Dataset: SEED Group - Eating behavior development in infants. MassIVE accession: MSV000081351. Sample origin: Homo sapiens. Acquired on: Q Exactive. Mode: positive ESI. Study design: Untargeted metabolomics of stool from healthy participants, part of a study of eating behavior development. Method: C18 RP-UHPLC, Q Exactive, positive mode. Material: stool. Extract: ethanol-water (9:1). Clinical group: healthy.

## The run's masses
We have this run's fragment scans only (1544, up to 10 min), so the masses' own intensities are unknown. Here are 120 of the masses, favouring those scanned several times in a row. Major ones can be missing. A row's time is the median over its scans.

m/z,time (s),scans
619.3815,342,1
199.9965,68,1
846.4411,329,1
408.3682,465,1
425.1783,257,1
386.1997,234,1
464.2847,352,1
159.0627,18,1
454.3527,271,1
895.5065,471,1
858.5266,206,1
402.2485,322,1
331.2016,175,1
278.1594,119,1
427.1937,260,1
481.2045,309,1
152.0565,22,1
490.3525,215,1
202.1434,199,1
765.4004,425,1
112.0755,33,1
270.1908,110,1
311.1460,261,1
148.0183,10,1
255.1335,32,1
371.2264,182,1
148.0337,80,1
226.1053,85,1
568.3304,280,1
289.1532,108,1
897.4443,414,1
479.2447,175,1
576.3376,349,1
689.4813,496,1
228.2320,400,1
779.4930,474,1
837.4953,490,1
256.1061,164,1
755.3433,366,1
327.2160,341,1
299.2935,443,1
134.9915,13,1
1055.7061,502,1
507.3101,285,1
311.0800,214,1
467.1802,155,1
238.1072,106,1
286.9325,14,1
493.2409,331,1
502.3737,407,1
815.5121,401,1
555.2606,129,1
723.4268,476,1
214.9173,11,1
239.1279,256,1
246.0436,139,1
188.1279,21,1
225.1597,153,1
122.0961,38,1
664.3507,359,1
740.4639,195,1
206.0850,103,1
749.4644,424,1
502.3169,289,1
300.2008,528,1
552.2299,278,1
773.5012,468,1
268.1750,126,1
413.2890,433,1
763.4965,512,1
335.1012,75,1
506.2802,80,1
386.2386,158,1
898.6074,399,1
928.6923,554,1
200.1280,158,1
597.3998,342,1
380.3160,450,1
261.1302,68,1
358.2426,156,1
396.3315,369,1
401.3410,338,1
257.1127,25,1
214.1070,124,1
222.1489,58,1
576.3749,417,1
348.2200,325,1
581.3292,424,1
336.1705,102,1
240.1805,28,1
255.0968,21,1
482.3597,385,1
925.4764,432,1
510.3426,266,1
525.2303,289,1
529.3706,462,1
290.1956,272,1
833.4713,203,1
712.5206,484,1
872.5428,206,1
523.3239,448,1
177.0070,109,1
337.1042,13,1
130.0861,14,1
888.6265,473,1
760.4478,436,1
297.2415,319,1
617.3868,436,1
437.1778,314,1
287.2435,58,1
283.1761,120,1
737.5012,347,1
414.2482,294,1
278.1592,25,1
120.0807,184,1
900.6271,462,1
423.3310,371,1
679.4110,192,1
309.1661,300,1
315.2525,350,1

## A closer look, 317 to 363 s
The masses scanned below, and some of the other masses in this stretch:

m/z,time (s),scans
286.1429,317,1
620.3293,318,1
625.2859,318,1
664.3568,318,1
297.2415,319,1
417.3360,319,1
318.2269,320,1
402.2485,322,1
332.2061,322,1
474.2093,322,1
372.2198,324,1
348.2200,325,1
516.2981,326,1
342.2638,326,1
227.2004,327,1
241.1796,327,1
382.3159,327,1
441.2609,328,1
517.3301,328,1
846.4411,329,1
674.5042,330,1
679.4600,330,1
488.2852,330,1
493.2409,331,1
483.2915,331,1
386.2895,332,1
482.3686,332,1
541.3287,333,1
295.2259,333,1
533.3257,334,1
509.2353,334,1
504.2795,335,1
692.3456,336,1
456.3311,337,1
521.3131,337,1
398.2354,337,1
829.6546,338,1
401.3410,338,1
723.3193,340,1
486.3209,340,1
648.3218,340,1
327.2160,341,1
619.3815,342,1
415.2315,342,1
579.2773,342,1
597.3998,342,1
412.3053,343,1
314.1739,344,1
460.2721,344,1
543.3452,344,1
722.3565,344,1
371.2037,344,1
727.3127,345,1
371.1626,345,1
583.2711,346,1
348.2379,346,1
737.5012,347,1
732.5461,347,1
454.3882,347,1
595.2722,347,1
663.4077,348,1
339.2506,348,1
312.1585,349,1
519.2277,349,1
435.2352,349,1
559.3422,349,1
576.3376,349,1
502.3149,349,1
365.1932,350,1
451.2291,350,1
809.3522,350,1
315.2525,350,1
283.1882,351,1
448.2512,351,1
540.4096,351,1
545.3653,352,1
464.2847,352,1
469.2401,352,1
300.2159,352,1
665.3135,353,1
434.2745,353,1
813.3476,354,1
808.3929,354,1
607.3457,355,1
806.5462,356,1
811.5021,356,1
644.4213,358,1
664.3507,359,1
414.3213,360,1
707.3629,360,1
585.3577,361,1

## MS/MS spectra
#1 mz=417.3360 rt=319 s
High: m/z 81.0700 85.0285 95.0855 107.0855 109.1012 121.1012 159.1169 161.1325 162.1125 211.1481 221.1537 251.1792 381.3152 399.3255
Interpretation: C27H45O3+; most likely C27H48O5 as [M+H-2H2O]+. No structure assigned. Class: Steroids and steroid derivatives.
Ranked candidates for C27H48O5 [M+H-2H2O]+:
  CC(CO)CC(O)CC(C)C1CCC2C3C(O)CC4CC(O)CCC4(C)C3CC(O)C12C (6%)
  Latimerol, CC(CCCC(CO)CO)C1CCC2C3C(O)CC4CC(O)CCC4(C)C3CC(O)C12C (5%)
  5beta-Bufol, CC(CCCC(C)(O)CO)C1CCC2C3C(O)CC4CC(O)CCC4(C)C3CC(O)C12C (4%)
  other (85%)
Peak formulas, by exact mass:
  m/z 399.3255 C27H43O2+ (H2O lost)
  m/z 381.3152 C27H41O+ (2 H2O lost)
  m/z 221.1537 C14H21O2+ (C13H24O lost)
  m/z 211.1481 C16H19+
  m/z 161.1325 C12H17+
  m/z 159.1169 C12H15+
  m/z 121.1012 C9H13+
  m/z 109.1012 C8H13+
  m/z 107.0855 C8H11+
  m/z 95.0855 C7H11+
  m/z 85.0285 C4H5O2+
  m/z 81.0700 C6H9+

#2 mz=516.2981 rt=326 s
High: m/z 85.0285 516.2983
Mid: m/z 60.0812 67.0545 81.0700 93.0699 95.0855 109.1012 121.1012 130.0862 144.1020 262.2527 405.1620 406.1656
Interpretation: Ranked ion formulas (unconfirmed): C26H46NO7S+, score 0.68. Top candidate: [M+H]+ of C26H45NO7S. If C26H46NO7S+: fragments: 262.2527 C18H32N+, 144.1020 C7H14NO2+, 130.0862 C6H12NO2+, 121.1012 C9H13+, 109.1012 C8H13+, 95.0855 C7H11+, 93.0699 C7H9+, 85.0285 C4H5O2+, 81.0700 C6H9+, 67.0545 C5H7+, 60.0812 C3H10N+. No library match.

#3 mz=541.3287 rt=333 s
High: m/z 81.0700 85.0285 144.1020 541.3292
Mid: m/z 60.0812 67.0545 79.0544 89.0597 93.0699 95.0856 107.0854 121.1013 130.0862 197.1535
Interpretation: Low-mass fragments fit 144.1020 C7H14NO2+, 130.0862 C6H12NO2+, 121.1013 C9H13+, 107.0854 C8H11+, 95.0856 C7H11+, 93.0699 C7H9+, 89.0597 C4H9O2+, 85.0285 C4H5O2+, 81.0700 C6H9+, 79.0544 C6H7+, 67.0545 C5H7+, 60.0812 C3H10N+. Commonly read as 89.0597 (polyethylene glycol unit), 85.0285 (the acylcarnitine marker), though other structures fit. Ranked ion formulas (unconfirmed): C28H49N2O6S+, score 0.24. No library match.

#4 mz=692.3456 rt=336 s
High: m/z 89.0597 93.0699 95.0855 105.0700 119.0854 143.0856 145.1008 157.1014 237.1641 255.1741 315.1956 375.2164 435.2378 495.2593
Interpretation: Low-mass fragments fit 157.1014 C12H13+, 145.1008 C11H13+, 143.0856 C11H11+, 119.0854 C9H11+, 105.0700 C8H9+, 95.0855 C7H11+, 93.0699 C7H9+, 89.0597 C4H9O2+. Commonly read as 89.0597 (polyethylene glycol unit), though other structures fit. Ranked ion formulas (unconfirmed): C32H54NO15+, score 0.16. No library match.

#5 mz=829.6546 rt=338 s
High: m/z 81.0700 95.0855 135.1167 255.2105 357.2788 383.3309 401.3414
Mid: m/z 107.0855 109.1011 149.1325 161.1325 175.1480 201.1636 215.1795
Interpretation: Low-mass fragments fit 161.1325 C12H17+, 149.1325 C11H17+, 135.1167 C10H15+, 109.1011 C8H13+, 107.0855 C8H11+, 95.0855 C7H11+, 81.0700 C6H9+. Formula: undetermined. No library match.

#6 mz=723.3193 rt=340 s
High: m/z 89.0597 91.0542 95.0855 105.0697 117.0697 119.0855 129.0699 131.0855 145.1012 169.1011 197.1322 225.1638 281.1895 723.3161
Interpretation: C34H52NaO15+; most likely C34H52O15 as [M+Na]+. No structure assigned. Another ion of the same compound would help confirm this.
Peak formulas, by exact mass:
  m/z 723.3161 C34H52NaO15+ (precursor)
  m/z 281.1895 C20H25O+
  m/z 225.1638 C17H21+
  m/z 197.1322 C15H17+
  m/z 169.1011 C13H13+
  m/z 145.1012 C11H13+
  m/z 131.0855 C10H11+
  m/z 129.0699 C10H9+
  m/z 119.0855 C9H11+
  m/z 117.0697 C9H9+
  m/z 105.0697 C8H9+
  m/z 95.0855 C7H11+
  m/z 91.0542 C7H7+
  m/z 89.0597 C4H9O2+

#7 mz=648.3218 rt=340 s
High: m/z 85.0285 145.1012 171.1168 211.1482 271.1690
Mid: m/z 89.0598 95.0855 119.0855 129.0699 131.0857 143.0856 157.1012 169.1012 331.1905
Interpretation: Tentative composition C30H50NO14+.
Peak formulas, by exact mass:
  m/z 331.1905 C20H27O4+
  m/z 271.1690 C18H23O2+
  m/z 211.1482 C16H19+
  m/z 171.1168 C13H15+
  m/z 169.1012 C13H13+
  m/z 157.1012 C12H13+
  m/z 145.1012 C11H13+
  m/z 143.0856 C11H11+
  m/z 131.0857 C10H11+
  m/z 129.0699 C10H9+
  m/z 119.0855 C9H11+
  m/z 95.0855 C7H11+
  m/z 89.0598 C4H9O2+
  m/z 85.0285 C4H5O2+

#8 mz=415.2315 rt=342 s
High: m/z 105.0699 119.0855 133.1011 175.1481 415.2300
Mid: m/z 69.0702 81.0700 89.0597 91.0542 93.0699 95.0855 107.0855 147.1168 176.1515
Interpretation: C21H35O8+; most likely C21H34O8 as [M+H]+. No structure assigned.
Ranked candidates for C21H34O8 [M+H]+:
  CC(=O)OC(C)C=CC1=C(C)CC(OC2OC(CO)C(O)C(O)C2O)CC1(C)C (in silico) (11%)
  other (89%)
Peak formulas, by exact mass:
  m/z 415.2300 C21H35O8+ (precursor)
  m/z 175.1481 C13H19+
  m/z 147.1168 C11H15+
  m/z 119.0855 C9H11+
  m/z 107.0855 C8H11+
  m/z 105.0699 C8H9+
  m/z 95.0855 C7H11+
  m/z 93.0699 C7H9+
  m/z 91.0542 C7H7+
  m/z 89.0597 C4H9O2+
  m/z 81.0700 C6H9+
  m/z 69.0702 C5H9+

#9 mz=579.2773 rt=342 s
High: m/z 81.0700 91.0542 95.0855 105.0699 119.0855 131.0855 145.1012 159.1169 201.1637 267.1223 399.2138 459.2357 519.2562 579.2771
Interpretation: Tentative composition C28H44NaO11+.
Peak formulas, by exact mass:
  m/z 579.2771 C28H44NaO11+ (precursor)
  m/z 519.2562 C26H40NaO9+ (C2H4O2 lost)
  m/z 399.2138 C22H32NaO5+ (C6H12O6 lost)
  m/z 267.1223 C14H19O5+
  m/z 201.1637 C15H21+
  m/z 159.1169 C12H15+
  m/z 145.1012 C11H13+
  m/z 131.0855 C10H11+
  m/z 119.0855 C9H11+
  m/z 105.0699 C8H9+
  m/z 95.0855 C7H11+
  m/z 91.0542 C7H7+
  m/z 81.0700 C6H9+

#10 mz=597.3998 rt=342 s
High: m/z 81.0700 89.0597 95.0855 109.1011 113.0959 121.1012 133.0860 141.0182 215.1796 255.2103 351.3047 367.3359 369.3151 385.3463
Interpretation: C33H57O9+; most likely C33H56O9 as [M+H]+. No structure assigned. Class: Steroids and steroid derivatives.
Peak formulas, by exact mass:
  m/z 385.3463 C27H45O+
  m/z 369.3151 C26H41O+
  m/z 367.3359 C27H43+
  m/z 255.2103 C19H27+
  m/z 215.1796 C16H23+
  m/z 141.0182 C6H5O4+
  m/z 121.1012 C9H13+
  m/z 113.0959 C7H13O+
  m/z 109.1011 C8H13+
  m/z 95.0855 C7H11+
  m/z 81.0700 C6H9+

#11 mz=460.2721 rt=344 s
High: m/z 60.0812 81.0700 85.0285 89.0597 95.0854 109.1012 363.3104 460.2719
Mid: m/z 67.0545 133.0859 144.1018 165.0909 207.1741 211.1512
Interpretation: Tentative composition C23H42NO6S+.
Peak formulas, by exact mass:
  m/z 460.2719 C23H42NO6S+ (precursor)
  m/z 211.1512 C13H23S+
  m/z 207.1741 C14H23O+
  m/z 165.0909 C10H13O2+
  m/z 144.1018 C7H14NO2+
  m/z 109.1012 C8H13+
  m/z 95.0854 C7H11+
  m/z 85.0285 C4H5O2+
  m/z 81.0700 C6H9+
  m/z 67.0545 C5H7+
  m/z 60.0812 C3H10N+

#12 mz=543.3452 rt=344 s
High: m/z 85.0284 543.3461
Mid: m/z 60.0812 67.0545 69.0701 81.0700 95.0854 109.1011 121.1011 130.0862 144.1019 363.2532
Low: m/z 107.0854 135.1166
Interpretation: Ranked ion formulas (unconfirmed): C28H51N2O6S+, score 0.57. If C28H51N2O6S+: assigned ions: 363.2532 C22H35O4+, 144.1019 C7H14NO2+, 135.1166 C10H15+, 130.0862 C6H12NO2+, 121.1011 C9H13+, 109.1011 C8H13+, 95.0854 C7H11+, 85.0284 C4H5O2+, 81.0700 C6H9+, 69.0701 C5H9+, 67.0545 C5H7+, 60.0812 C3H10N+. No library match.

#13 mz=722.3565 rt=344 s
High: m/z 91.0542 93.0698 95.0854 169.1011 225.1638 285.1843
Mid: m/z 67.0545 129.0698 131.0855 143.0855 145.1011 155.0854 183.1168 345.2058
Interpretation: Low-mass fragments fit 169.1011 C13H13+, 155.0854 C12H11+, 145.1011 C11H13+, 143.0855 C11H11+, 131.0855 C10H11+, 129.0698 C10H9+, 95.0854 C7H11+, 93.0698 C7H9+, 91.0542 C7H7+, 67.0545 C5H7+. Commonly read as 91.0542 (benzyl or tropylium), though other structures fit. Ranked ion formulas (unconfirmed): C33H56NO16+, score 0.33. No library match.

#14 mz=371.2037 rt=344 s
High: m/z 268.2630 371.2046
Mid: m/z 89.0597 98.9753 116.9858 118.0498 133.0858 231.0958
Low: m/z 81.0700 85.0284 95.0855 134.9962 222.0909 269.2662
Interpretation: Tentative composition C17H32NaO7+. Another ion of the same compound would help confirm this.

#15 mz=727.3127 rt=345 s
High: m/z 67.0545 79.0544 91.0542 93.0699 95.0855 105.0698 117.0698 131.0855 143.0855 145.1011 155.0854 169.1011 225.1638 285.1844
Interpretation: Ranked ion formulas (unconfirmed): C30H51N2O18+, score 0.71; C42H47O11+, score 0.10. If C30H51N2O18+: fragments: 285.1844 C19H25O2+, 225.1638 C17H21+, 169.1011 C13H13+, 155.0854 C12H11+, 145.1011 C11H13+, 143.0855 C11H11+, 131.0855 C10H11+, 117.0698 C9H9+, 105.0698 C8H9+, 95.0855 C7H11+, 93.0699 C7H9+, 91.0542 C7H7+, 79.0544 C6H7+, 67.0545 C5H7+. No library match.

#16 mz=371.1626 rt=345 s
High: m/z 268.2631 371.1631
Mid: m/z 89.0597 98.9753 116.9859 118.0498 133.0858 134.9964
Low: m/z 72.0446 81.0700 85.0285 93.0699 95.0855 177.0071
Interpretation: Tentative composition C18H28O6P+. May be an in-source fragment.

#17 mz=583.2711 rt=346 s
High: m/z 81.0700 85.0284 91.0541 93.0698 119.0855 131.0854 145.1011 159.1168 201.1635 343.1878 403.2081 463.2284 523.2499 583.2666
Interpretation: Neutral losses: C2H4O2 to 523.2499, C6H12O6 to 403.2081. Low-mass fragments fit 159.1168 C12H15+, 145.1011 C11H13+, 131.0854 C10H11+, 119.0855 C9H11+, 93.0698 C7H9+, 91.0541 C7H7+, 85.0284 C4H5O2+, 81.0700 C6H9+. Commonly read as 91.0541 (benzyl or tropylium), though other structures fit. Ranked ion formulas (unconfirmed): C24H43N2O14+, score 0.31. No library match.

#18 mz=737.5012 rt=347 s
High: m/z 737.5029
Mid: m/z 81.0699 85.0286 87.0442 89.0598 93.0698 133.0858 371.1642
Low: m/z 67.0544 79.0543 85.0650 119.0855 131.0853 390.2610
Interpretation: [M+Na]+ of C36H74O13, probably PPG (12), CC(O)COC(C)COC(C)COC(C)COC(C)COC(C)COC(C)COC(C)COC(C)COC(C)COC(C)COC(C)CO. Another ion of the same compound would help confirm this.
Peak formulas, by exact mass:
  m/z 737.5029 C36H74NaO13+ (precursor)
  m/z 131.0853 C10H11+
  m/z 119.0855 C9H11+
  m/z 93.0698 C7H9+
  m/z 89.0598 C4H9O2+ (*COC(C)CO)
  m/z 87.0442 C4H7O2+
  m/z 85.0650 C5H9O+
  m/z 85.0286 C4H5O2+
  m/z 81.0699 C6H9+
  m/z 79.0543 C6H7+
  m/z 67.0544 C5H7+

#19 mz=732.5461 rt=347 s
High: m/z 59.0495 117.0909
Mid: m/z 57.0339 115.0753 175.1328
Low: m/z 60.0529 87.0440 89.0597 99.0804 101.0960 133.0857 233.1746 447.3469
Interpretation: Comes out with scan 18, and the two masses fit one molecule, C36H74O13, as [M+Na]+ there and [M+NH4]+ here. [M+NH4]+ of C36H74O13: PPG (12), CC(O)COC(C)COC(C)COC(C)COC(C)COC(C)COC(C)COC(C)COC(C)COC(C)COC(C)COC(C)CO. Class: Organooxygen compounds.
Ranked candidates for C36H74O13 [M+NH4]+:
  PPG (12), CC(O)COC(C)COC(C)COC(C)COC(C)COC(C)COC(C)COC(C)COC(C)COC(C)COC(C)COC(C)CO (95%)
  other (5%)
Peak formulas, by exact mass:
  m/z 233.1746 C12H25O4+
  m/z 175.1328 C9H19O3+
  m/z 117.0909 C6H13O2+
  m/z 115.0753 C6H11O2+
  m/z 59.0495 C3H7O+
  m/z 57.0339 C3H5O+

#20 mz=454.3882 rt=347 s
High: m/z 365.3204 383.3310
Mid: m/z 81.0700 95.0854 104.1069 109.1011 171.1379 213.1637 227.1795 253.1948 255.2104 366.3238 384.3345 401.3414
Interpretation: C27H52NO4+; most likely C27H48O4 as [M+NH4]+. No structure assigned. Class: Steroids and steroid derivatives.
Ranked candidates for C27H48O4 [M+NH4]+:
  Cholestane-3,7,12,25-tetrol, CC(CCCC(C)(C)O)C1CCC2C3C(O)CC4CC(O)CCC4(C)C3CC(O)C12C (11%)
  5beta-cholestane-3alpha,7alpha,12alpha,26-tetrol, CC(CO)CCCC(C)C1CCC2C3C(O)CC4CC(O)CCC4(C)C3CC(O)C12C (8%)
  5beta-cholestane-3alpha,7alpha,12alpha,24-tetrol, CC(C)C(O)CCC(C)C1CCC2C3C(O)CC4CC(O)CCC4(C)C3CC(O)C12C (5%)
  5beta-Cholestane-3alpha,7alpha,12alpha,23-tetrol, CC(C)CC(O)CC(C)C1CCC2C3C(O)CC4CC(O)CCC4(C)C3CC(O)C12C (3%)
  other (73%)
Peak formulas, by exact mass:
  m/z 401.3414 C27H45O2+ (2 H2O + NH3 lost)
  m/z 383.3310 C27H43O+
  m/z 365.3204 C27H41+
  m/z 227.1795 C17H23+
  m/z 213.1637 C16H21+
  m/z 171.1379 C10H19O2+
  m/z 109.1011 C8H13+
  m/z 95.0854 C7H11+
  m/z 81.0700 C6H9+

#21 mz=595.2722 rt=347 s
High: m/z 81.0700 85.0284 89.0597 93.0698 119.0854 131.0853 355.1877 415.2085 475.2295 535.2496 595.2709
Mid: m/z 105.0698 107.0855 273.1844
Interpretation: Tentative composition C28H44NaO12+. Another ion of the same compound would help confirm this.
Peak formulas, by exact mass:
  m/z 595.2709 C28H44NaO12+ (precursor)
  m/z 535.2496 C26H40NaO10+ (C2H4O2 lost)
  m/z 475.2295 C24H36NaO8+ (C4H8O4 lost)
  m/z 415.2085 C22H32NaO6+ (C6H12O6 lost)
  m/z 355.1877 C20H28NaO4+
  m/z 273.1844 C18H25O2+
  m/z 131.0853 C10H11+
  m/z 119.0854 C9H11+
  m/z 107.0855 C8H11+
  m/z 105.0698 C8H9+
  m/z 93.0698 C7H9+
  m/z 89.0597 C4H9O2+
  m/z 85.0284 C4H5O2+
  m/z 81.0700 C6H9+

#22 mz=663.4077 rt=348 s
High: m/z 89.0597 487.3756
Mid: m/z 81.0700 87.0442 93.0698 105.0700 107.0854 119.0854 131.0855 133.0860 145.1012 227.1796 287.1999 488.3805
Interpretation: Neutral losses: C6H8O6 to 487.3756. Low-mass fragments fit 145.1012 C11H13+, 131.0855 C10H11+, 119.0854 C9H11+, 107.0854 C8H11+, 105.0700 C8H9+, 93.0698 C7H9+, 89.0597 C4H9O2+, 87.0442 C4H7O2+, 81.0700 C6H9+. Commonly read as 89.0597 (polyethylene glycol unit), though other structures fit. Formula: undetermined. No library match.

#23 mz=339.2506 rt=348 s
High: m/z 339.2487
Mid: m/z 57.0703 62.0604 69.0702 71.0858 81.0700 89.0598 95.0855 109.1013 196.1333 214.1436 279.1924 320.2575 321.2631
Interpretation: C18H36NaO4+; most likely C18H36O4 as [M+Na]+. No structure assigned.
Peak formulas, by exact mass:
  m/z 339.2487 C18H36NaO4+ (precursor)
  m/z 279.1924 C15H28NaO3+ (C3H8O lost)
  m/z 109.1013 C8H13+
  m/z 95.0855 C7H11+
  m/z 81.0700 C6H9+
  m/z 71.0858 C5H11+
  m/z 69.0702 C5H9+
  m/z 57.0703 C4H9+

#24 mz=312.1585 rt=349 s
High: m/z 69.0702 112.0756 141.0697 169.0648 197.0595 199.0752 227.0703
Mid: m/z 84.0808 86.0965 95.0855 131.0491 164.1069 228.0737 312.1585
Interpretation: [M+H]+ of C19H21NO3, probably Piperettine, O=C(C=CC=CC=Cc1ccc2c(c1)OCO2)N1CCCCC1. Class: Benzodioxoles.
Ranked candidates for C19H21NO3 [M+H]+:
  Piperettine, O=C(C=CC=CC=Cc1ccc2c(c1)OCO2)N1CCCCC1 (72%)
  other (28%)
Peak formulas, by exact mass:
  m/z 312.1585 C19H22NO3+ (precursor)
  m/z 227.0703 C14H11O3+ (*C(=O)C=CC=CC=Cc1ccc2c(c1)OCO2)
  m/z 199.0752 C13H11O2+ (*C=CC=CC=Cc1ccc2c(c1)OCO2)
  m/z 197.0595 C13H9O2+ (C6H13NO lost)
  m/z 169.0648 C12H9O+ (C7H13NO2 lost)
  m/z 164.1069 C10H14NO+ (*C=CC=CC(=O)N1CCCCC1)
  m/z 141.0697 C11H9+ (C8H13NO3 lost)
  m/z 131.0491 C9H7O+ (C10H15NO2 lost)
  m/z 112.0756 C6H10NO+ (*C(=O)N1CCCCC1)
  m/z 95.0855 C7H11+
  m/z 86.0965 C5H12N+ (*N1CCCCC1)
  m/z 84.0808 C5H10N+ tetrahydropyridinium (piperidine type)
  m/z 69.0702 C5H9+

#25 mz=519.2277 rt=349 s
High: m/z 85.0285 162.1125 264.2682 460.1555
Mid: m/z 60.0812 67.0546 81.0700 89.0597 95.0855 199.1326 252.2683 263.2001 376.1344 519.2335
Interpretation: Neutral losses: C3H9N to 460.1555. Low-mass fragments fit 162.1125 C7H16NO3+, 95.0855 C7H11+, 89.0597 C4H9O2+, 85.0285 C4H5O2+, 81.0700 C6H9+, 67.0546 C5H7+, 60.0812 C3H10N+. Commonly read as 85.0285 (the acylcarnitine marker), though other structures fit. Formula: undetermined. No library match.

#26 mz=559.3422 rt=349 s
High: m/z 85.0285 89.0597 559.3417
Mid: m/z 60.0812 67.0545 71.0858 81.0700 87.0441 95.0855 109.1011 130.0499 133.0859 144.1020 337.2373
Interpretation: Low-mass fragments fit 144.1020 C7H14NO2+, 130.0499 C5H8NO3+, 109.1011 C8H13+, 95.0855 C7H11+, 89.0597 C4H9O2+, 87.0441 C4H7O2+, 85.0285 C4H5O2+, 81.0700 C6H9+, 71.0858 C5H11+, 67.0545 C5H7+, 60.0812 C3H10N+. Commonly read as 89.0597 (polyethylene glycol unit), 85.0285 (the acylcarnitine marker), though other structures fit. Formula: undetermined. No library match.

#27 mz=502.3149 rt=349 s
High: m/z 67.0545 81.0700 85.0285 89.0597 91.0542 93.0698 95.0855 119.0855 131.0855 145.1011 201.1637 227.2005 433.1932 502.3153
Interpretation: Tentatively the lipid CAR 22:7;O2 (C29H43NO6, [M+H]+).
Peak formulas, by exact mass:
  m/z 502.3153 C29H44NO6+ (precursor)
  m/z 227.2005 C14H27O2+
  m/z 201.1637 C15H21+
  m/z 145.1011 C11H13+
  m/z 131.0855 C10H11+
  m/z 119.0855 C9H11+
  m/z 95.0855 C7H11+
  m/z 93.0698 C7H9+
  m/z 91.0542 C7H7+
  m/z 85.0285 C4H5O2+
  m/z 81.0700 C6H9+
  m/z 67.0545 C5H7+

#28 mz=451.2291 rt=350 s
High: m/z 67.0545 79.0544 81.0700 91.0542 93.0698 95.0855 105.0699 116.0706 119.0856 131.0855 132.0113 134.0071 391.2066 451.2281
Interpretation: C22H36NaO8+; most likely C22H36O8 as [M+Na]+. No structure assigned. This scan alone may not settle the call.
Peak formulas, by exact mass:
  m/z 451.2281 C22H36NaO8+ (precursor)
  m/z 131.0855 C10H11+
  m/z 119.0856 C9H11+
  m/z 105.0699 C8H9+
  m/z 95.0855 C7H11+
  m/z 93.0698 C7H9+
  m/z 91.0542 C7H7+
  m/z 81.0700 C6H9+
  m/z 79.0544 C6H7+
  m/z 67.0545 C5H7+

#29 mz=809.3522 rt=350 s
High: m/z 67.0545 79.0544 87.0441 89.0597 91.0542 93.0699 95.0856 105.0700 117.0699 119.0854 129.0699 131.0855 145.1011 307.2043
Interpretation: Low-mass fragments fit 145.1011 C11H13+, 131.0855 C10H11+, 129.0699 C10H9+, 119.0854 C9H11+, 117.0699 C9H9+, 105.0700 C8H9+, 95.0856 C7H11+, 93.0699 C7H9+, 91.0542 C7H7+, 89.0597 C4H9O2+, 87.0441 C4H7O2+, 79.0544 C6H7+, 67.0545 C5H7+. Commonly read as 91.0542 (benzyl or tropylium), 89.0597 (polyethylene glycol unit), though other structures fit. Formula: undetermined. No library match.

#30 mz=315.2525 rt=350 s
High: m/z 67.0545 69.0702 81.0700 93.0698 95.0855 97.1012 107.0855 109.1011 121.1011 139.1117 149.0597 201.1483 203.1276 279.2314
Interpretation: Tentatively the lipid FA 18:1;O2 (C18H34O4, [M+H]+).
Peak formulas, by exact mass:
  m/z 279.2314 C18H31O2+ (2 H2O lost)
  m/z 203.1276 C10H19O4+ (C8H16 lost)
  m/z 201.1483 C11H21O3+ (C7H14O lost)
  m/z 139.1117 C9H15O+ (C9H20O3 lost)
  m/z 121.1011 C9H13+
  m/z 109.1011 C8H13+
  m/z 107.0855 C8H11+
  m/z 97.1012 C7H13+
  m/z 95.0855 C7H11+
  m/z 93.0698 C7H9+
  m/z 81.0700 C6H9+
  m/z 69.0702 C5H9+
  m/z 67.0545 C5H7+

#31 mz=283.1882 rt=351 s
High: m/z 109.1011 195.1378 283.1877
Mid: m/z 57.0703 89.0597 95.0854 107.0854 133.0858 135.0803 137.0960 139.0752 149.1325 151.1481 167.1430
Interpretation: Low-mass fragments fit 89.0597 C4H9O2+, 57.0703 C4H9+. Commonly read as 89.0597 (polyethylene glycol unit), though other structures fit. Formula: undetermined. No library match.

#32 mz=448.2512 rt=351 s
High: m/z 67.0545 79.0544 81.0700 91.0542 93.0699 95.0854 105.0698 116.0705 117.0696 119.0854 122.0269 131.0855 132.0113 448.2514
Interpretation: Ranked ion formulas (unconfirmed): C25H38NO4S+, score 0.90. Top candidate: [M+H]+ of C25H37NO4S. If C25H38NO4S+: assigned product ions: 132.0113 C4H6NO2S+, 131.0855 C10H11+, 122.0269 C3H8NO2S+, 119.0854 C9H11+, 117.0696 C9H9+, 116.0705 C5H10NO2+, 105.0698 C8H9+, 95.0854 C7H11+, 93.0699 C7H9+, 91.0542 C7H7+, 81.0700 C6H9+, 79.0544 C6H7+, 67.0545 C5H7+. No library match.

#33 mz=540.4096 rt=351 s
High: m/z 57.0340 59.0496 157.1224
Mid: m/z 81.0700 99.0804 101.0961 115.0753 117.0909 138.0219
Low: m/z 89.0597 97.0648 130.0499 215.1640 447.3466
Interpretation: C27H58NO9+; most likely C27H54O9 as [M+NH4]+. No structure assigned. Class: Organooxygen compounds.
Ranked candidates for C27H54O9 [M+NH4]+:
  C=CCOCC(C)OCC(C)OCC(C)OCC(C)OCC(C)OCC(C)OCC(C)OCC(C)O (in silico) (19%)
  C=CCOC(C)COC(C)COC(C)COC(C)COC(C)COC(C)COC(C)COC(C)CO (in silico) (3%)
  other (78%)
Peak formulas, by exact mass:
  m/z 157.1224 C9H17O2+
  m/z 117.0909 C6H13O2+
  m/z 115.0753 C6H11O2+
  m/z 101.0961 C6H13O+
  m/z 99.0804 C6H11O+
  m/z 81.0700 C6H9+
  m/z 59.0496 C3H7O+
  m/z 57.0340 C3H5O+

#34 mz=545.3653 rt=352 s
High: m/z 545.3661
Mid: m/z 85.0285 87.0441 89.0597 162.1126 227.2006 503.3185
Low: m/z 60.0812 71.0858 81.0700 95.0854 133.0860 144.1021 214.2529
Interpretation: Appears at about the same time as scan 33, and the two masses fit one molecule, C27H54O9, as [M+NH4]+ there and [M+Na]+ here. That would make the ion C27H54NaO9+.
Peak formulas, by exact mass:
  m/z 545.3661 C27H54NaO9+ (precursor)
  m/z 503.3185 C24H48NaO9+ (C3H6 lost)
  m/z 227.2006 C14H27O2+
  m/z 95.0854 C7H11+
  m/z 89.0597 C4H9O2+
  m/z 87.0441 C4H7O2+
  m/z 85.0285 C4H5O2+
  m/z 81.0700 C6H9+
  m/z 71.0858 C5H11+

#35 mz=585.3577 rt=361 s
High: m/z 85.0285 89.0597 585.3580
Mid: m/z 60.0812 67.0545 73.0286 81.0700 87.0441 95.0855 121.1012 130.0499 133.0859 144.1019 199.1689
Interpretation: Low-mass fragments fit 144.1019 C7H14NO2+, 130.0499 C5H8NO3+, 121.1012 C9H13+, 95.0855 C7H11+, 89.0597 C4H9O2+, 87.0441 C4H7O2+, 85.0285 C4H5O2+, 81.0700 C6H9+, 73.0286 C3H5O2+, 67.0545 C5H7+, 60.0812 C3H10N+. Commonly read as 89.0597 (polyethylene glycol unit), 85.0285 (the acylcarnitine marker), though other structures fit. Ranked ion formulas (unconfirmed): C26H53N2O12+, score 0.11. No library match.

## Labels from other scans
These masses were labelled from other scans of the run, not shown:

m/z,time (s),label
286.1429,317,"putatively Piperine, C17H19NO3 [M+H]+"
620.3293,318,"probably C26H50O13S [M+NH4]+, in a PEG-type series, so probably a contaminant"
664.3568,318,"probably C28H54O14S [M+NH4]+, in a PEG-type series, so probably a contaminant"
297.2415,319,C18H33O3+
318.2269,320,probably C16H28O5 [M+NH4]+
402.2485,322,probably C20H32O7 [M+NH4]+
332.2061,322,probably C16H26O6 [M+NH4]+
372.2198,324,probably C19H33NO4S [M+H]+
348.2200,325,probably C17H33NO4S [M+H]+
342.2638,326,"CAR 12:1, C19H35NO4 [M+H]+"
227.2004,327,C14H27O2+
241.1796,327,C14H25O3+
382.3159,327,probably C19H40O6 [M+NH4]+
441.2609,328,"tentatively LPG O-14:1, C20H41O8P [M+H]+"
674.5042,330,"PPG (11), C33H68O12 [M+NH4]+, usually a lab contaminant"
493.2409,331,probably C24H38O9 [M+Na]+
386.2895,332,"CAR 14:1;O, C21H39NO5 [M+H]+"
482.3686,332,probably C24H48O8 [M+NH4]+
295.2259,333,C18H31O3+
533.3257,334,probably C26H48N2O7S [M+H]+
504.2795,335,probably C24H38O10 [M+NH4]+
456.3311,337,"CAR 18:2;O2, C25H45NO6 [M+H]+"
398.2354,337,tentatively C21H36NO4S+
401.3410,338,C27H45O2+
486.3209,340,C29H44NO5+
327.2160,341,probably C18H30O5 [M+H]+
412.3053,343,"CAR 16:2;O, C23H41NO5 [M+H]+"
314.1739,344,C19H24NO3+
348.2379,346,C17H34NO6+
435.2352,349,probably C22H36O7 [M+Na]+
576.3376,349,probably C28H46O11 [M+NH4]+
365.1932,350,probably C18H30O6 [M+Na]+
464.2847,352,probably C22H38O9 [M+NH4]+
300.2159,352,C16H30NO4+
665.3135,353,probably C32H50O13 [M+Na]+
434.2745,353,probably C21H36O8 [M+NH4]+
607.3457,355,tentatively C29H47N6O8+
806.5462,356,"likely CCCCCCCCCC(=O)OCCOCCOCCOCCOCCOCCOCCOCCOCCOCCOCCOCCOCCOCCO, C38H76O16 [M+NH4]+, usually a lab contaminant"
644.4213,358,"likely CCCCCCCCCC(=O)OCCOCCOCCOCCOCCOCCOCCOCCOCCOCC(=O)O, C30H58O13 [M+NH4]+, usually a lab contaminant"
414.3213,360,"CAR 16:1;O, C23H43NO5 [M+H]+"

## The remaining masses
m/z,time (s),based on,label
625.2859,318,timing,"probably [M+Na]+ of the molecule that gives 620.3293 (C26H50O13S), in a PEG-type series, so probably a contaminant"
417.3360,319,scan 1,probably C27H48O5 [M+H-2H2O]+
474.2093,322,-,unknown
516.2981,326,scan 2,unknown
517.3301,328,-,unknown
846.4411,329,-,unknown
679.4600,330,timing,"probably [M+Na]+ of the molecule that gives 674.5042 (PPG (11)), usually a lab contaminant"
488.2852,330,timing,probably [M+NH4]+ of the molecule that gives 493.2409 (C24H38O9)
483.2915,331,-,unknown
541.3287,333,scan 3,unknown
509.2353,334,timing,probably [M+Na]+ of the molecule that gives 504.2795 (C24H38O10)
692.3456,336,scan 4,unknown
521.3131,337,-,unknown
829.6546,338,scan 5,unknown
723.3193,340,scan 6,probably C34H52O15 [M+Na]+
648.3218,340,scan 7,tentatively C30H50NO14+
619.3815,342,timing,probably [M+Na]+ of the molecule that gives 597.3998 (C33H56O9)
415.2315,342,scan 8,probably C21H34O8 [M+H]+
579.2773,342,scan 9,tentatively C28H44NaO11+
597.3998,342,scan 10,probably C33H56O9 [M+H]+
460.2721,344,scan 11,tentatively C23H42NO6S+
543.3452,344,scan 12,unknown
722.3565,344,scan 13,unknown
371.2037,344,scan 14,tentatively C17H32NaO7+
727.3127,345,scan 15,unknown
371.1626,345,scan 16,tentatively C18H28O6P+
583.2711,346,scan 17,unknown
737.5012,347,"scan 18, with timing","probably [M+Na]+ of the molecule that gives 732.5461 (PPG (12)), usually a lab contaminant"
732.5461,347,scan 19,"PPG (12), C36H74O13 [M+NH4]+, usually a lab contaminant"
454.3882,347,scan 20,probably C27H48O4 [M+NH4]+
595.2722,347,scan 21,tentatively C28H44NaO12+
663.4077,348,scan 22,unknown
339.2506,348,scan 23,probably C18H36O4 [M+Na]+
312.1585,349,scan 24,"likely Piperettine, C19H21NO3 [M+H]+"
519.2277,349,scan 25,unknown
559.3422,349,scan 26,unknown
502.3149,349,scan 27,"tentatively CAR 22:7;O2, C29H43NO6 [M+H]+"
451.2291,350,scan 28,probably C22H36O8 [M+Na]+
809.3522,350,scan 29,unknown
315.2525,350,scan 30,"tentatively FA 18:1;O2, C18H34O4 [M+H]+"
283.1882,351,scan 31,unknown
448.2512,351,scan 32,unknown
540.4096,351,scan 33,probably C27H54O9 [M+NH4]+
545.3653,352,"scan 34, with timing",probably [M+Na]+ of the molecule that gives 540.4096 (C27H54O9)
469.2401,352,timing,probably [M+Na]+ of the molecule that gives 464.2847 (C22H38O9)
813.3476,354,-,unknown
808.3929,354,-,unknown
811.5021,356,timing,"probably [M+Na]+ of the molecule that gives 806.5462 (C38H76O16), usually a lab contaminant"
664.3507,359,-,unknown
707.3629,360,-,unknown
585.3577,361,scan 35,unknown

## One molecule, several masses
- At 318 s, 2 masses probably come from one molecule, C26H50O13S, in a PEG-type series, so probably a contaminant: 620.3293 [M+NH4]+ and 625.2859 [M+Na]+.
- At 330 s, 2 masses probably come from one molecule, PPG (11) (C33H68O12), usually a lab contaminant: 674.5042 [M+NH4]+ and 679.4600 [M+Na]+.
- At 331 s, 2 masses probably come from one molecule, C24H38O9: 493.2409 [M+Na]+ and 488.2852 [M+NH4]+.
- At 335 s, 2 masses probably come from one molecule, C24H38O10: 504.2795 [M+NH4]+ and 509.2353 [M+Na]+.
- At 342 s, 2 masses probably come from one molecule, C33H56O9: 597.3998 [M+H]+ and 619.3815 [M+Na]+.
- At 347 s, 2 masses probably come from one molecule, PPG (12) (C36H74O13), usually a lab contaminant: 732.5461 [M+NH4]+ and 737.5012 [M+Na]+.
- At 351 s, 2 masses probably come from one molecule, C27H54O9: 540.4096 [M+NH4]+ and 545.3653 [M+Na]+.
- At 352 s, 2 masses probably come from one molecule, C22H38O9: 464.2847 [M+NH4]+ and 469.2401 [M+Na]+.
- At 356 s, 2 masses probably come from one molecule, likely CCCCCCCCCC(=O)OCCOCCOCCOCCOCCOCCOCCOCCOCCOCCOCCOCCOCCOCCO (C38H76O16), usually a lab contaminant: 806.5462 [M+NH4]+ and 811.5021 [M+Na]+.